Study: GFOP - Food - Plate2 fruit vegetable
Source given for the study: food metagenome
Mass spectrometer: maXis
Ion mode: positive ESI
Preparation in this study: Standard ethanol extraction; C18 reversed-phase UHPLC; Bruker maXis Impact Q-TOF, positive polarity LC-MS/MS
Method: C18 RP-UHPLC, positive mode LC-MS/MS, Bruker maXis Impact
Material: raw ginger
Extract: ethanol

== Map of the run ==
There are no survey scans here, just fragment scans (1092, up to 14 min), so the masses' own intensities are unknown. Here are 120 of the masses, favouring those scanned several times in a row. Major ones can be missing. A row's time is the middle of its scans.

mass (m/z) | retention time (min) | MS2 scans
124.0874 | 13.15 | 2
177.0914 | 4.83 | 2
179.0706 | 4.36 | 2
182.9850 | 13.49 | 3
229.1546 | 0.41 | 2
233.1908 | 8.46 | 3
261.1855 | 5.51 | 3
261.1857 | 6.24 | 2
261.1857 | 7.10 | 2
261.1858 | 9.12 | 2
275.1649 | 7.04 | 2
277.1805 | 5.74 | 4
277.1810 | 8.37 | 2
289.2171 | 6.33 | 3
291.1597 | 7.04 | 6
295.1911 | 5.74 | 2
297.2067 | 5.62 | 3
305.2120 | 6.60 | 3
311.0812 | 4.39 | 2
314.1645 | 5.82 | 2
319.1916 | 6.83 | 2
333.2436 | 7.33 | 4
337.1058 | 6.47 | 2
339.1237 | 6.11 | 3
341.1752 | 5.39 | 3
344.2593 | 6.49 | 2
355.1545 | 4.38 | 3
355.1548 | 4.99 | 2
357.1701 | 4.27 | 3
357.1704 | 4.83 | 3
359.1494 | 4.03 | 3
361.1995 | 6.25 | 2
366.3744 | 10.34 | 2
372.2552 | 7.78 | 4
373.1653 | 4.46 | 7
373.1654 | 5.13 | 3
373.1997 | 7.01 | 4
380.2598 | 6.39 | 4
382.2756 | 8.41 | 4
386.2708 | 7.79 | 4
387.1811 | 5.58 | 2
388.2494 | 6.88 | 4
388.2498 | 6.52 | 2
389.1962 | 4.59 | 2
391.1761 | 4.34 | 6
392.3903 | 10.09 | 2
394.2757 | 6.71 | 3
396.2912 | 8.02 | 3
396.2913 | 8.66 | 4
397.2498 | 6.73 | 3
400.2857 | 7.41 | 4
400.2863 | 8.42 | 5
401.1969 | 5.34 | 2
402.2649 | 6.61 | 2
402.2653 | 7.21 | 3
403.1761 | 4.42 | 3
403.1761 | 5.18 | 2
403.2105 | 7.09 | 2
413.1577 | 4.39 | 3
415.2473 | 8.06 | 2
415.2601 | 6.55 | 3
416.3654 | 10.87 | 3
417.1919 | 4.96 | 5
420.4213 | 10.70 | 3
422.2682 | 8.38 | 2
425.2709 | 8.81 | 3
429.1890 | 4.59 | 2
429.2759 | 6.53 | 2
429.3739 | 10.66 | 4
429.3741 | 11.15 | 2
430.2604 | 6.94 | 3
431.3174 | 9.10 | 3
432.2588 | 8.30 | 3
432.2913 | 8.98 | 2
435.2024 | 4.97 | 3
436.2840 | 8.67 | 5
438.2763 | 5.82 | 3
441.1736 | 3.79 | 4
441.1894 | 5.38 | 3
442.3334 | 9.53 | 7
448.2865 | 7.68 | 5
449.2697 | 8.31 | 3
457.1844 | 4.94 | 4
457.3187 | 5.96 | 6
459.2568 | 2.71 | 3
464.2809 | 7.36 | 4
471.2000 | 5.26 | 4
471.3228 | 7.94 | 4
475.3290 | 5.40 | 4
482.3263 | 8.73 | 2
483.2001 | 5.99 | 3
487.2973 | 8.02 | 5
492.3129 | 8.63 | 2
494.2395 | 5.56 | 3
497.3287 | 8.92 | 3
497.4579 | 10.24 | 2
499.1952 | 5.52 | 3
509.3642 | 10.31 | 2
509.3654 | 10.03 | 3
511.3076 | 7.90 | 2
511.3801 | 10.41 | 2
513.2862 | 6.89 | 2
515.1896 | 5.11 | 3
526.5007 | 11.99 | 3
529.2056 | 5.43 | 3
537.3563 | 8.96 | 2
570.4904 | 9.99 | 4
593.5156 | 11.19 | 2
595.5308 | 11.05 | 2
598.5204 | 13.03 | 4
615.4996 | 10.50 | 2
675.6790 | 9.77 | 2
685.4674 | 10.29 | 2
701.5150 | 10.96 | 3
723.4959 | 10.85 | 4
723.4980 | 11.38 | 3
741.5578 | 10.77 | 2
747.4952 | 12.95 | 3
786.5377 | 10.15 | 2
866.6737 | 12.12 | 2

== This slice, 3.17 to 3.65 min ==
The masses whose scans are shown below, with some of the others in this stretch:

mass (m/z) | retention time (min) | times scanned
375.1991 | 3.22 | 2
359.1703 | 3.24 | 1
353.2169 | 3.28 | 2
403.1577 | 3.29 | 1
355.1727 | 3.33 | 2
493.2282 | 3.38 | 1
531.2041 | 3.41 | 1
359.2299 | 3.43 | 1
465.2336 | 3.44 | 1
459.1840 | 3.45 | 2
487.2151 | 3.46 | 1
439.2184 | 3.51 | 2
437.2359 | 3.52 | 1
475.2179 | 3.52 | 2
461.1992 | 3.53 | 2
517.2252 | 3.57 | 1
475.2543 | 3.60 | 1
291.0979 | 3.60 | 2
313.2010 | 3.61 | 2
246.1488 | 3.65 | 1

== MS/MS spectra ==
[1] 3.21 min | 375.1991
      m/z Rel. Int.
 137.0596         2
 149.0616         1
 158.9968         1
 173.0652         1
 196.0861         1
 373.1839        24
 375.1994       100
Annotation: Composition C16H32NaO8+; not identified further. Another ion of the same compound would help confirm this.

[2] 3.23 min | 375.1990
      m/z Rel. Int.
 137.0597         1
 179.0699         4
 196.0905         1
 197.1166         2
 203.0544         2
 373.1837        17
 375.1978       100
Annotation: Composition C16H32NaO8+; not identified further. Another ion of the same compound would help confirm this.

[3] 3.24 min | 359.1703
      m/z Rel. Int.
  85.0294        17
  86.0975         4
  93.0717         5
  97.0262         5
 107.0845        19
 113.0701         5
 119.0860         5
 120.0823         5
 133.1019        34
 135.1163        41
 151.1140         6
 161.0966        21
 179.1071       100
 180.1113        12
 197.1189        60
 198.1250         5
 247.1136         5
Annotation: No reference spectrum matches. No confident formula. Mass differences fit C6H12O6 to 179.1071. Small ions: 133.1019 C10H13+, 119.0860 C9H11+, 85.0294 C4H5O2+.

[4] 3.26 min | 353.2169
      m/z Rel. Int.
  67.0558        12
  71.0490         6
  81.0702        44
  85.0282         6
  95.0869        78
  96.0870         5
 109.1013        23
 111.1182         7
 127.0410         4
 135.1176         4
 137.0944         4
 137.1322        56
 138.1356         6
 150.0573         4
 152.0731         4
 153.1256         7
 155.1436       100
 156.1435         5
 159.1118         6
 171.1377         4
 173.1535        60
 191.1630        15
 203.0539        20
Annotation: Ion C16H33O8+, likely [M+H]+ of C16H32O8; structure open. Estimated probability 0.94. Likely class: Fatty Acyls.
Fragment ions:
- 173.1535 C10H21O2+
- 155.1436 C10H19O+
- 137.1322 C10H17+
- 135.1176 C10H15+
- 109.1013 C8H13+
- 85.0282 C4H5O2+
- 81.0702 C6H9+
- 71.0490 C4H7O+

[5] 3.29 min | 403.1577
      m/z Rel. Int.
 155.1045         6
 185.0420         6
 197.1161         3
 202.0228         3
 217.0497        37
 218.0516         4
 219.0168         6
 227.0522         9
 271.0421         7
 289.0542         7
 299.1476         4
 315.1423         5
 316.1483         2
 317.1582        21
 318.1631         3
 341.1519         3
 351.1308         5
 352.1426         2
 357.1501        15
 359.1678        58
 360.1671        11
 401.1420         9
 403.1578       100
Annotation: Ion C16H28NaO10+, likely [M+Na]+ of C16H28O10; structure open. Estimated probability 0.97. Likely class: Fatty Acyls.
Fragment ions:
- 403.1578 C16H28NaO10+ (precursor)
- 359.1678 C15H28NaO8+ (loss of CO2)
- 351.1308 C14H23O10+ (loss of C2H5Na)
- 317.1582 C13H26NaO7+ (loss of C3H2O3)
- 315.1423 C13H24NaO7+ (loss of C3H4O3)
- 299.1476 C13H24NaO6+
- 289.0542 C9H14NaO9+
- 271.0421 C9H12NaO8+
- 227.0522 C8H12NaO6+
- 217.0497 C12H9O4+
- 197.1161 C9H18NaO3+
- 185.0420 C6H10NaO5+
- 155.1045 C7H16NaO2+

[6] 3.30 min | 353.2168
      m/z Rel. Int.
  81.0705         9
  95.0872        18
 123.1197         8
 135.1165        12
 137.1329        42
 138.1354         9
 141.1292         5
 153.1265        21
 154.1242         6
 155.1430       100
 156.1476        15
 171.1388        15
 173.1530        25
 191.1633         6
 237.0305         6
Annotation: Ion C16H33O8+, likely [M+H]+ of C16H32O8; structure open. Estimated probability 0.86. Likely class: Fatty Acyls. A better scan would help confirm this.
Fragment ions:
- 171.1388 C10H19O2+
- 155.1430 C10H19O+
- 137.1329 C10H17+
- 135.1165 C10H15+
- 81.0705 C6H9+

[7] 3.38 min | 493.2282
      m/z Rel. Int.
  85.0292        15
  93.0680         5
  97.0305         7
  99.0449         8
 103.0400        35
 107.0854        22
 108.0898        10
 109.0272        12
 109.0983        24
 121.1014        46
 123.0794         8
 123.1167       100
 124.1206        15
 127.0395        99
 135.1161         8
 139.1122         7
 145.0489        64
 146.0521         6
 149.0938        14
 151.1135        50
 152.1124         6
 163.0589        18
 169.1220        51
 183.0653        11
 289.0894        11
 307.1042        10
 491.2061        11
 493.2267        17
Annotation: Ion C22H37O12+, likely [M+H]+ of C22H36O12; structure open. Estimated probability 0.81.
Fragment ions:
- 493.2267 C22H37O12+ (precursor)
- 307.1042 C12H19O9+
- 183.0653 C9H11O4+
- 169.1220 C10H17O2+
- 139.1122 C9H15O+
- 127.0395 C6H7O3+
- 123.1167 C9H15+
- 121.1014 C9H13+
- 107.0854 C8H11+
- 103.0400 C4H7O3+
- 99.0449 C5H7O2+
- 85.0292 C4H5O2+

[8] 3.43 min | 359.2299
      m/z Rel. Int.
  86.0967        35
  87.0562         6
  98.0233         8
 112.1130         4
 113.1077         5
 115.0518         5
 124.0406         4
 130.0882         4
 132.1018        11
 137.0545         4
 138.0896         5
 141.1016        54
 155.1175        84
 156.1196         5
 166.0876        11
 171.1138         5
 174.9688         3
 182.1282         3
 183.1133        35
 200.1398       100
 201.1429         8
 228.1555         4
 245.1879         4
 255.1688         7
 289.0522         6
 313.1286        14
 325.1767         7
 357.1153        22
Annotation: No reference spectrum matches. No confident formula. Small ions: 98.0233 C4H4NO2+, 87.0562 C3H7N2O+, 86.0967 C5H12N+. Often a marker: 86.0967 (leucine or isoleucine immonium); isomers are possible.

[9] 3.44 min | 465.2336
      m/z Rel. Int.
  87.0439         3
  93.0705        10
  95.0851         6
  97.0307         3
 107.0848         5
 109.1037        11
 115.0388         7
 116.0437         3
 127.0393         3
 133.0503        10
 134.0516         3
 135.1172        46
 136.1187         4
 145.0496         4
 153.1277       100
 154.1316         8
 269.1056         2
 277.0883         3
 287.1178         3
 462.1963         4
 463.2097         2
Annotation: Ion C21H37O11+, likely [M+H]+ of C21H36O11; structure open. Estimated probability 0.72.
Fragment ions:
- 153.1277 C10H17O+
- 135.1172 C10H15+
- 133.0503 C5H9O4+
- 115.0388 C5H7O3+
- 95.0851 C7H11+
- 93.0705 C7H9+

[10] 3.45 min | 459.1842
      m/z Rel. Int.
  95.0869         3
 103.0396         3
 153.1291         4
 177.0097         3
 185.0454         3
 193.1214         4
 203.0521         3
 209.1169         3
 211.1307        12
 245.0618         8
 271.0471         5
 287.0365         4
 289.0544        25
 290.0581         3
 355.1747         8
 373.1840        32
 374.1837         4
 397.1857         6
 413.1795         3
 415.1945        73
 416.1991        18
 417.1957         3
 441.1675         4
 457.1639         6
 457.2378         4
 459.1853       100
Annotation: Ion C19H32NaO11+, likely [M+Na]+ of C19H32O11; structure open. Estimated probability 0.94.
Fragment ions:
- 459.1853 C19H32NaO11+ (precursor)
- 415.1945 C18H32NaO9+ (loss of CO2)
- 413.1795 C18H30NaO9+ (loss of CH2O2)
- 397.1857 C18H30NaO8+ (loss of CH2O3)
- 373.1840 C16H30NaO8+ (loss of C3H2O3)
- 289.0544 C9H14NaO9+
- 211.1307 C10H20NaO3+
- 193.1214 C10H18NaO2+
- 185.0454 C8H9O5+

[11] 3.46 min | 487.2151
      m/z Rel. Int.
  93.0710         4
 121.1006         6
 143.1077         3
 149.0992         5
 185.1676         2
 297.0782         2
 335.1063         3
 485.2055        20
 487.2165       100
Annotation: Appears at about the same time as scan 9, and the two masses fit one molecule, C21H36O11, as [M+H]+ there and [M+Na]+ here. That would make the ion C21H36NaO11+.

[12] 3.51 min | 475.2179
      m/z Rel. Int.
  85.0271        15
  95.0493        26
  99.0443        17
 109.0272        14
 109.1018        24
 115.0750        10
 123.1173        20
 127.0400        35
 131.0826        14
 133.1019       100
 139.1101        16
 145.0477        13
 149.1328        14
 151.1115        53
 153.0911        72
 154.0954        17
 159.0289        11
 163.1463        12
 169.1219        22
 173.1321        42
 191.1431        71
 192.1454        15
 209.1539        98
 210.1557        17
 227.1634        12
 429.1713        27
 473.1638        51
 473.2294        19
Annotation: Ion C22H35O11+, likely [M+H]+ of C22H34O11; structure open. Estimated probability 0.80.
Fragment ions:
- 209.1539 C13H21O2+
- 191.1431 C13H19O+
- 173.1321 C13H17+
- 169.1219 C10H17O2+
- 159.0289 C6H7O5+
- 153.0911 C9H13O2+
- 151.1115 C10H15O+
- 149.1328 C11H17+
- 133.1019 C10H13+
- 127.0400 C6H7O3+
- 123.1173 C9H15+
- 115.0750 C6H11O2+
- 109.1018 C8H13+
- 99.0443 C5H7O2+
- 95.0493 C6H7O+

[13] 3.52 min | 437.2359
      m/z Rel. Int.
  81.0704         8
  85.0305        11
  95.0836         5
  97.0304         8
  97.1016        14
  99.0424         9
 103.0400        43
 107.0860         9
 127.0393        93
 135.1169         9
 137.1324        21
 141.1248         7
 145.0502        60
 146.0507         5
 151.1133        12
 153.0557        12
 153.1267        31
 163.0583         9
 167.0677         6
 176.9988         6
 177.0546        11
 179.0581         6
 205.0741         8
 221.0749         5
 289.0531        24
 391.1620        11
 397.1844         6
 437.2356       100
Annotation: Ion formula probably C18H38NaO10+. Another ion of the same compound would help confirm this. Estimated probability 0.54.
Fragment ions:
- 437.2356 C18H38NaO10+ (precursor)
- 177.0546 C10H9O3+
- 153.0557 C8H9O3+
- 145.0502 C6H9O4+
- 137.1324 C10H17+
- 135.1169 C10H15+
- 127.0393 C6H7O3+
- 107.0860 C8H11+
- 103.0400 C4H7O3+
- 99.0424 C3H8NaO2+
- 97.1016 C7H13+
- 81.0704 C6H9+

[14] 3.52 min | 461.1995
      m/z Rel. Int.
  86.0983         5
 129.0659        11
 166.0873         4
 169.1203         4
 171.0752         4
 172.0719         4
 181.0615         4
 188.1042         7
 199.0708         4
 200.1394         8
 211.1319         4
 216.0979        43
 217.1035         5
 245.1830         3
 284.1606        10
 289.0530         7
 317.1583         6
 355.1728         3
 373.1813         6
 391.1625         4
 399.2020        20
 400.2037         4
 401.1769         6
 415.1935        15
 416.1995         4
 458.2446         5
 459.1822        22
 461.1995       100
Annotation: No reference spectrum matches. No confident formula. Mass differences fit CH2O2 to 415.1935, C2H4O2 to 401.1769. Small ions: 172.0719 C6H10N3O3+, 166.0873 C9H12NO2+, 129.0659 C5H9N2O2+.

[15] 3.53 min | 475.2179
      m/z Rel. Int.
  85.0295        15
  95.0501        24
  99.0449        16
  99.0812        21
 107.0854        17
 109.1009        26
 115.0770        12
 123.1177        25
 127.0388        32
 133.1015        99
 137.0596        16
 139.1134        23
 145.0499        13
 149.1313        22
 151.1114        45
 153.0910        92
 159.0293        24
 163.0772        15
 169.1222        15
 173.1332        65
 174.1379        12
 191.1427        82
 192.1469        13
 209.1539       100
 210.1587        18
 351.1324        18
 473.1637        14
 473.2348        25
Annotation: Ion C22H35O11+, likely [M+H]+ of C22H34O11; structure open. Estimated probability 0.81.
Fragment ions:
- 209.1539 C13H21O2+
- 191.1427 C13H19O+
- 173.1332 C13H17+
- 169.1222 C10H17O2+
- 159.0293 C6H7O5+
- 153.0910 C9H13O2+
- 151.1114 C10H15O+
- 145.0499 C6H9O4+
- 133.1015 C10H13+
- 127.0388 C6H7O3+
- 123.1177 C9H15+
- 109.1009 C8H13+
- 107.0854 C8H11+
- 99.0812 C6H11O+
- 99.0449 C5H7O2+
- 95.0501 C6H7O+
- 85.0295 C4H5O2+

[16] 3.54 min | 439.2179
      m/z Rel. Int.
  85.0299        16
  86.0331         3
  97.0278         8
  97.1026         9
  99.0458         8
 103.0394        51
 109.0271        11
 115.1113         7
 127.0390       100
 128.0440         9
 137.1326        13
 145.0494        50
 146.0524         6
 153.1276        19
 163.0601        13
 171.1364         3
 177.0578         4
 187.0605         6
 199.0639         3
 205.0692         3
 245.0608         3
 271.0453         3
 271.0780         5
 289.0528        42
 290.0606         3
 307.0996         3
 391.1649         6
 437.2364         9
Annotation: Ion C19H35O11+, likely [M+H]+ of C19H34O11; structure open. Estimated probability 0.92.
Fragment ions:
- 187.0605 C8H11O5+
- 163.0601 C6H11O5+
- 153.1276 C10H17O+
- 145.0494 C6H9O4+
- 137.1326 C10H17+
- 127.0390 C6H7O3+
- 115.1113 C7H15O+
- 103.0394 C4H7O3+
- 97.0278 C5H5O2+

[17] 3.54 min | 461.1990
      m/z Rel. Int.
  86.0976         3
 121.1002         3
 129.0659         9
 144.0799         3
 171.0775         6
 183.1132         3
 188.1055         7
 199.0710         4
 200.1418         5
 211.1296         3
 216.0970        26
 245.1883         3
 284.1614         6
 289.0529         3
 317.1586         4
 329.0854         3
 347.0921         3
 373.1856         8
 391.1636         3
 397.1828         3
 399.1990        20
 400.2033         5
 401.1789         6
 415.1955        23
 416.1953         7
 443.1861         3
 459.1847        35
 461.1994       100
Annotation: Elutes with scan 16, and the two masses fit one molecule, C19H34O11, as [M+H]+ there and [M+Na]+ here. So this ion is probably C19H34NaO11+.
Fragment ions:
- 461.1994 C19H34NaO11+ (precursor)
- 415.1955 C18H32NaO9+ (loss of CH2O2)
- 401.1789 C17H30NaO9+ (loss of C2H4O2)
- 399.1990 C18H32NaO8+ (loss of CH2O3)
- 397.1828 C18H30NaO8+ (loss of CH2O2 + H2O)
- 329.0854 C12H18NaO9+
- 317.1586 C13H26NaO7+
- 289.0529 C9H14NaO9+
- 245.1883 C15H26NaO+

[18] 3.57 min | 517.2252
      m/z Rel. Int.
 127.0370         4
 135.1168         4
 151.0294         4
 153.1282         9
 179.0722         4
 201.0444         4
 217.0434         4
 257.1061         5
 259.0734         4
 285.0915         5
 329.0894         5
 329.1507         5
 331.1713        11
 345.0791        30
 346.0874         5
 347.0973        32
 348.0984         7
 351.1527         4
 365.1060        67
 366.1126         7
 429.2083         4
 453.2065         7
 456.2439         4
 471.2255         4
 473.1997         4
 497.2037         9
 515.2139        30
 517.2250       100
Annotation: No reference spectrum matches. No confident formula. Small ions: 153.1282 C10H17O+, 135.1168 C10H15+.

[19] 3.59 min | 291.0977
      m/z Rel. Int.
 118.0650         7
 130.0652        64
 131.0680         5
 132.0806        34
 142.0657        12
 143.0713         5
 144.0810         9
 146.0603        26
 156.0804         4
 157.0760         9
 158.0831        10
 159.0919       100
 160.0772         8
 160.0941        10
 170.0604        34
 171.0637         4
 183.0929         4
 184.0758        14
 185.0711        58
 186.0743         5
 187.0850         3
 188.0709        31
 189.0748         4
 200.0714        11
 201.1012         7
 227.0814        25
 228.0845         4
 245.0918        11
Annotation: Tentatively Malonyltryptophan, O=C(O)CC(=O)NC(Cc1c[nH]c2ccccc12)C(=O)O (C14H14N2O5, [M+H]+). Estimated probability 0.67. Likely class: Carboxylic acids and derivatives.
Structure candidates for C14H14N2O5 [M+H]+, most likely first:
- 67% Malonyltryptophan, O=C(O)CC(=O)NC(Cc1c[nH]c2ccccc12)C(=O)O
- 33% something else
Fragment ions:
- 245.0918 C13H13N2O3+ (loss of CH2O2)
- 227.0814 C13H11N2O2+ (loss of CH2O2 + H2O)
- 200.0714 C12H10NO2+ (loss of C2H5NO3)
- 188.0709 C11H10NO2+
- 185.0711 C11H9N2O+
- 184.0758 C12H10NO+
- 170.0604 C11H8NO+
- 159.0919 C10H11N2+
- 157.0760 C10H9N2+
- 156.0804 C11H10N+
- 146.0603 C9H8NO+
- 144.0810 C10H10N+
- 142.0657 C10H8N+
- 132.0806 C9H10N+
- 130.0652 C9H8N+
- 118.0650 C8H8N+

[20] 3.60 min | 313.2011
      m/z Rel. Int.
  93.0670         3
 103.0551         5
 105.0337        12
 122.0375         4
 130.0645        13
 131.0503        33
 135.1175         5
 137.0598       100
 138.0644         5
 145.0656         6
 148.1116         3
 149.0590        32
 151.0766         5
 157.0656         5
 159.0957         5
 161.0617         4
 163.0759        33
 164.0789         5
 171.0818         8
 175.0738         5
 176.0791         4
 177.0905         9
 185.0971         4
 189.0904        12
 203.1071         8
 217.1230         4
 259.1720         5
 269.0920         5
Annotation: Ion C17H29O5+, likely [M+H]+ of C17H28O5; structure open. Estimated probability 0.76.
Fragment ions:
- 217.1230 C14H17O2+
- 171.0818 C12H11O+
- 163.0759 C10H11O2+
- 157.0656 C11H9O+
- 151.0766 C9H11O2+
- 145.0656 C10H9O+
- 135.1175 C10H15+
- 131.0503 C9H7O+
- 105.0337 C7H5O+
- 103.0551 C8H7+

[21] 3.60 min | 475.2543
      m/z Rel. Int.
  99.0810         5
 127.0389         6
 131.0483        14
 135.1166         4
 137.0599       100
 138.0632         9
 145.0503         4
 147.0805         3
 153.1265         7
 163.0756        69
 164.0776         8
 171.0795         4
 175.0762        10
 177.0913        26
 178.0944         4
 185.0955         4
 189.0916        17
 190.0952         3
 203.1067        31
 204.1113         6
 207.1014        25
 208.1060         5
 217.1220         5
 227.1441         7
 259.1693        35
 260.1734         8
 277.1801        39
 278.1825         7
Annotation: Ion C23H39O10+, likely [M+H]+ of C23H38O10; structure open. Estimated probability 0.99. Likely class: Fatty Acyls.
Fragment ions:
- 277.1801 C17H25O3+
- 259.1693 C17H23O2+
- 227.1441 C16H19O+
- 217.1220 C14H17O2+
- 207.1014 C12H15O3+
- 203.1067 C13H15O2+
- 189.0916 C12H13O2+
- 177.0913 C11H13O2+
- 175.0762 C11H11O2+
- 163.0756 C10H11O2+
- 135.1166 C10H15+
- 127.0389 C6H7O3+
- 99.0810 C6H11O+

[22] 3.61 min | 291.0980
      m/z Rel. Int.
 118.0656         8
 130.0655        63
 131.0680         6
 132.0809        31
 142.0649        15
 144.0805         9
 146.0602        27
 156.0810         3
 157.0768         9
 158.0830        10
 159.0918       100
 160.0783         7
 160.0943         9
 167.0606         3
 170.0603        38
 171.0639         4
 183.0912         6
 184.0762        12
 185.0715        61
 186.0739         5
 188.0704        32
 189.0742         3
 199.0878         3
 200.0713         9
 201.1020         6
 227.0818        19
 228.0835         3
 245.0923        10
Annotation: Tentatively Malonyltryptophan, O=C(O)CC(=O)NC(Cc1c[nH]c2ccccc12)C(=O)O (C14H14N2O5, [M+H]+). Estimated probability 0.67. Likely class: Carboxylic acids and derivatives.
Structure candidates for C14H14N2O5 [M+H]+, most likely first:
- 67% Malonyltryptophan, O=C(O)CC(=O)NC(Cc1c[nH]c2ccccc12)C(=O)O
- 33% something else
Fragment ions:
- 245.0923 C13H13N2O3+ (loss of CH2O2)
- 227.0818 C13H11N2O2+ (loss of CH2O2 + H2O)
- 201.1020 C12H13N2O+ (loss of C2H2O4)
- 200.0713 C12H10NO2+ (loss of C2H5NO3)
- 188.0704 C11H10NO2+
- 185.0715 C11H9N2O+
- 184.0762 C12H10NO+
- 183.0912 C12H11N2+
- 170.0603 C11H8NO+
- 159.0918 C10H11N2+
- 157.0768 C10H9N2+
- 146.0602 C9H8NO+
- 144.0805 C10H10N+
- 142.0649 C10H8N+
- 132.0809 C9H10N+
- 130.0655 C9H8N+
- 118.0656 C8H8N+

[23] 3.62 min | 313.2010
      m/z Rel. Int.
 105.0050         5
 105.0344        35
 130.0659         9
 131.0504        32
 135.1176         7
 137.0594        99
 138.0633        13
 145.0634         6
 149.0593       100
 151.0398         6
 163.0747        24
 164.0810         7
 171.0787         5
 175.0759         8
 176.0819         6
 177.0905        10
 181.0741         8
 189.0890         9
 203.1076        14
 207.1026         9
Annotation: Ion formula probably C17H29O5+. This spectrum alone may not be enough to confirm it. Estimated probability 0.55.
Fragment ions:
- 151.0398 C8H7O3+
- 149.0593 C9H9O2+
- 135.1176 C10H15+
- 131.0504 C9H7O+
- 105.0344 C7H5O+

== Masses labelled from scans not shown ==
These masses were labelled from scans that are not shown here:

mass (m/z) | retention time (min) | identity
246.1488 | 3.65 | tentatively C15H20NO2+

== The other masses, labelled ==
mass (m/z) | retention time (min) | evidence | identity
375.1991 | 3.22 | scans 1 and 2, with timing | probably [M+Na]+ of the molecule that gives 353.2169 (C16H32O8)
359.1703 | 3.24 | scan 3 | no label
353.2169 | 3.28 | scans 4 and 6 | probably C16H32O8 [M+H]+
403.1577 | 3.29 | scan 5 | probably C16H28O10 [M+Na]+
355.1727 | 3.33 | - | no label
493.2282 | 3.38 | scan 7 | probably C22H36O12 [M+H]+
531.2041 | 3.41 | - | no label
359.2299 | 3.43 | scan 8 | no label
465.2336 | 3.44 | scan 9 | probably C21H36O11 [M+H]+
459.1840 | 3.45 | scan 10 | probably C19H32O11 [M+Na]+
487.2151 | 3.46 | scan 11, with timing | probably [M+Na]+ of the molecule that gives 465.2336 (C21H36O11)
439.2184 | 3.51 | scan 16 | probably C19H34O11 [M+H]+
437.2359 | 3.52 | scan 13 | tentatively C18H38NaO10+
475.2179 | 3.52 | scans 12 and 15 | probably C22H34O11 [M+H]+
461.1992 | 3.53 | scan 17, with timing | probably [M+Na]+ of the molecule that gives 439.2184 (C19H34O11)
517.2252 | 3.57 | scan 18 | no label
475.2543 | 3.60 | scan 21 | probably C23H38O10 [M+H]+
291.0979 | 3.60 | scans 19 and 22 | tentatively Malonyltryptophan, C14H14N2O5 [M+H]+
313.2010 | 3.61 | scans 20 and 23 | probably C17H28O5 [M+H]+

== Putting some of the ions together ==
- At 3.28 min, 2 masses probably come from one molecule, C16H32O8: 353.2169 [M+H]+ and 375.1991 [M+Na]+.
- At 3.44 min, 2 masses probably come from one molecule, C21H36O11: 465.2336 [M+H]+ and 487.2151 [M+Na]+.
- At 3.51 min, 2 masses probably come from one molecule, C19H34O11: 439.2184 [M+H]+ and 461.1992 [M+Na]+.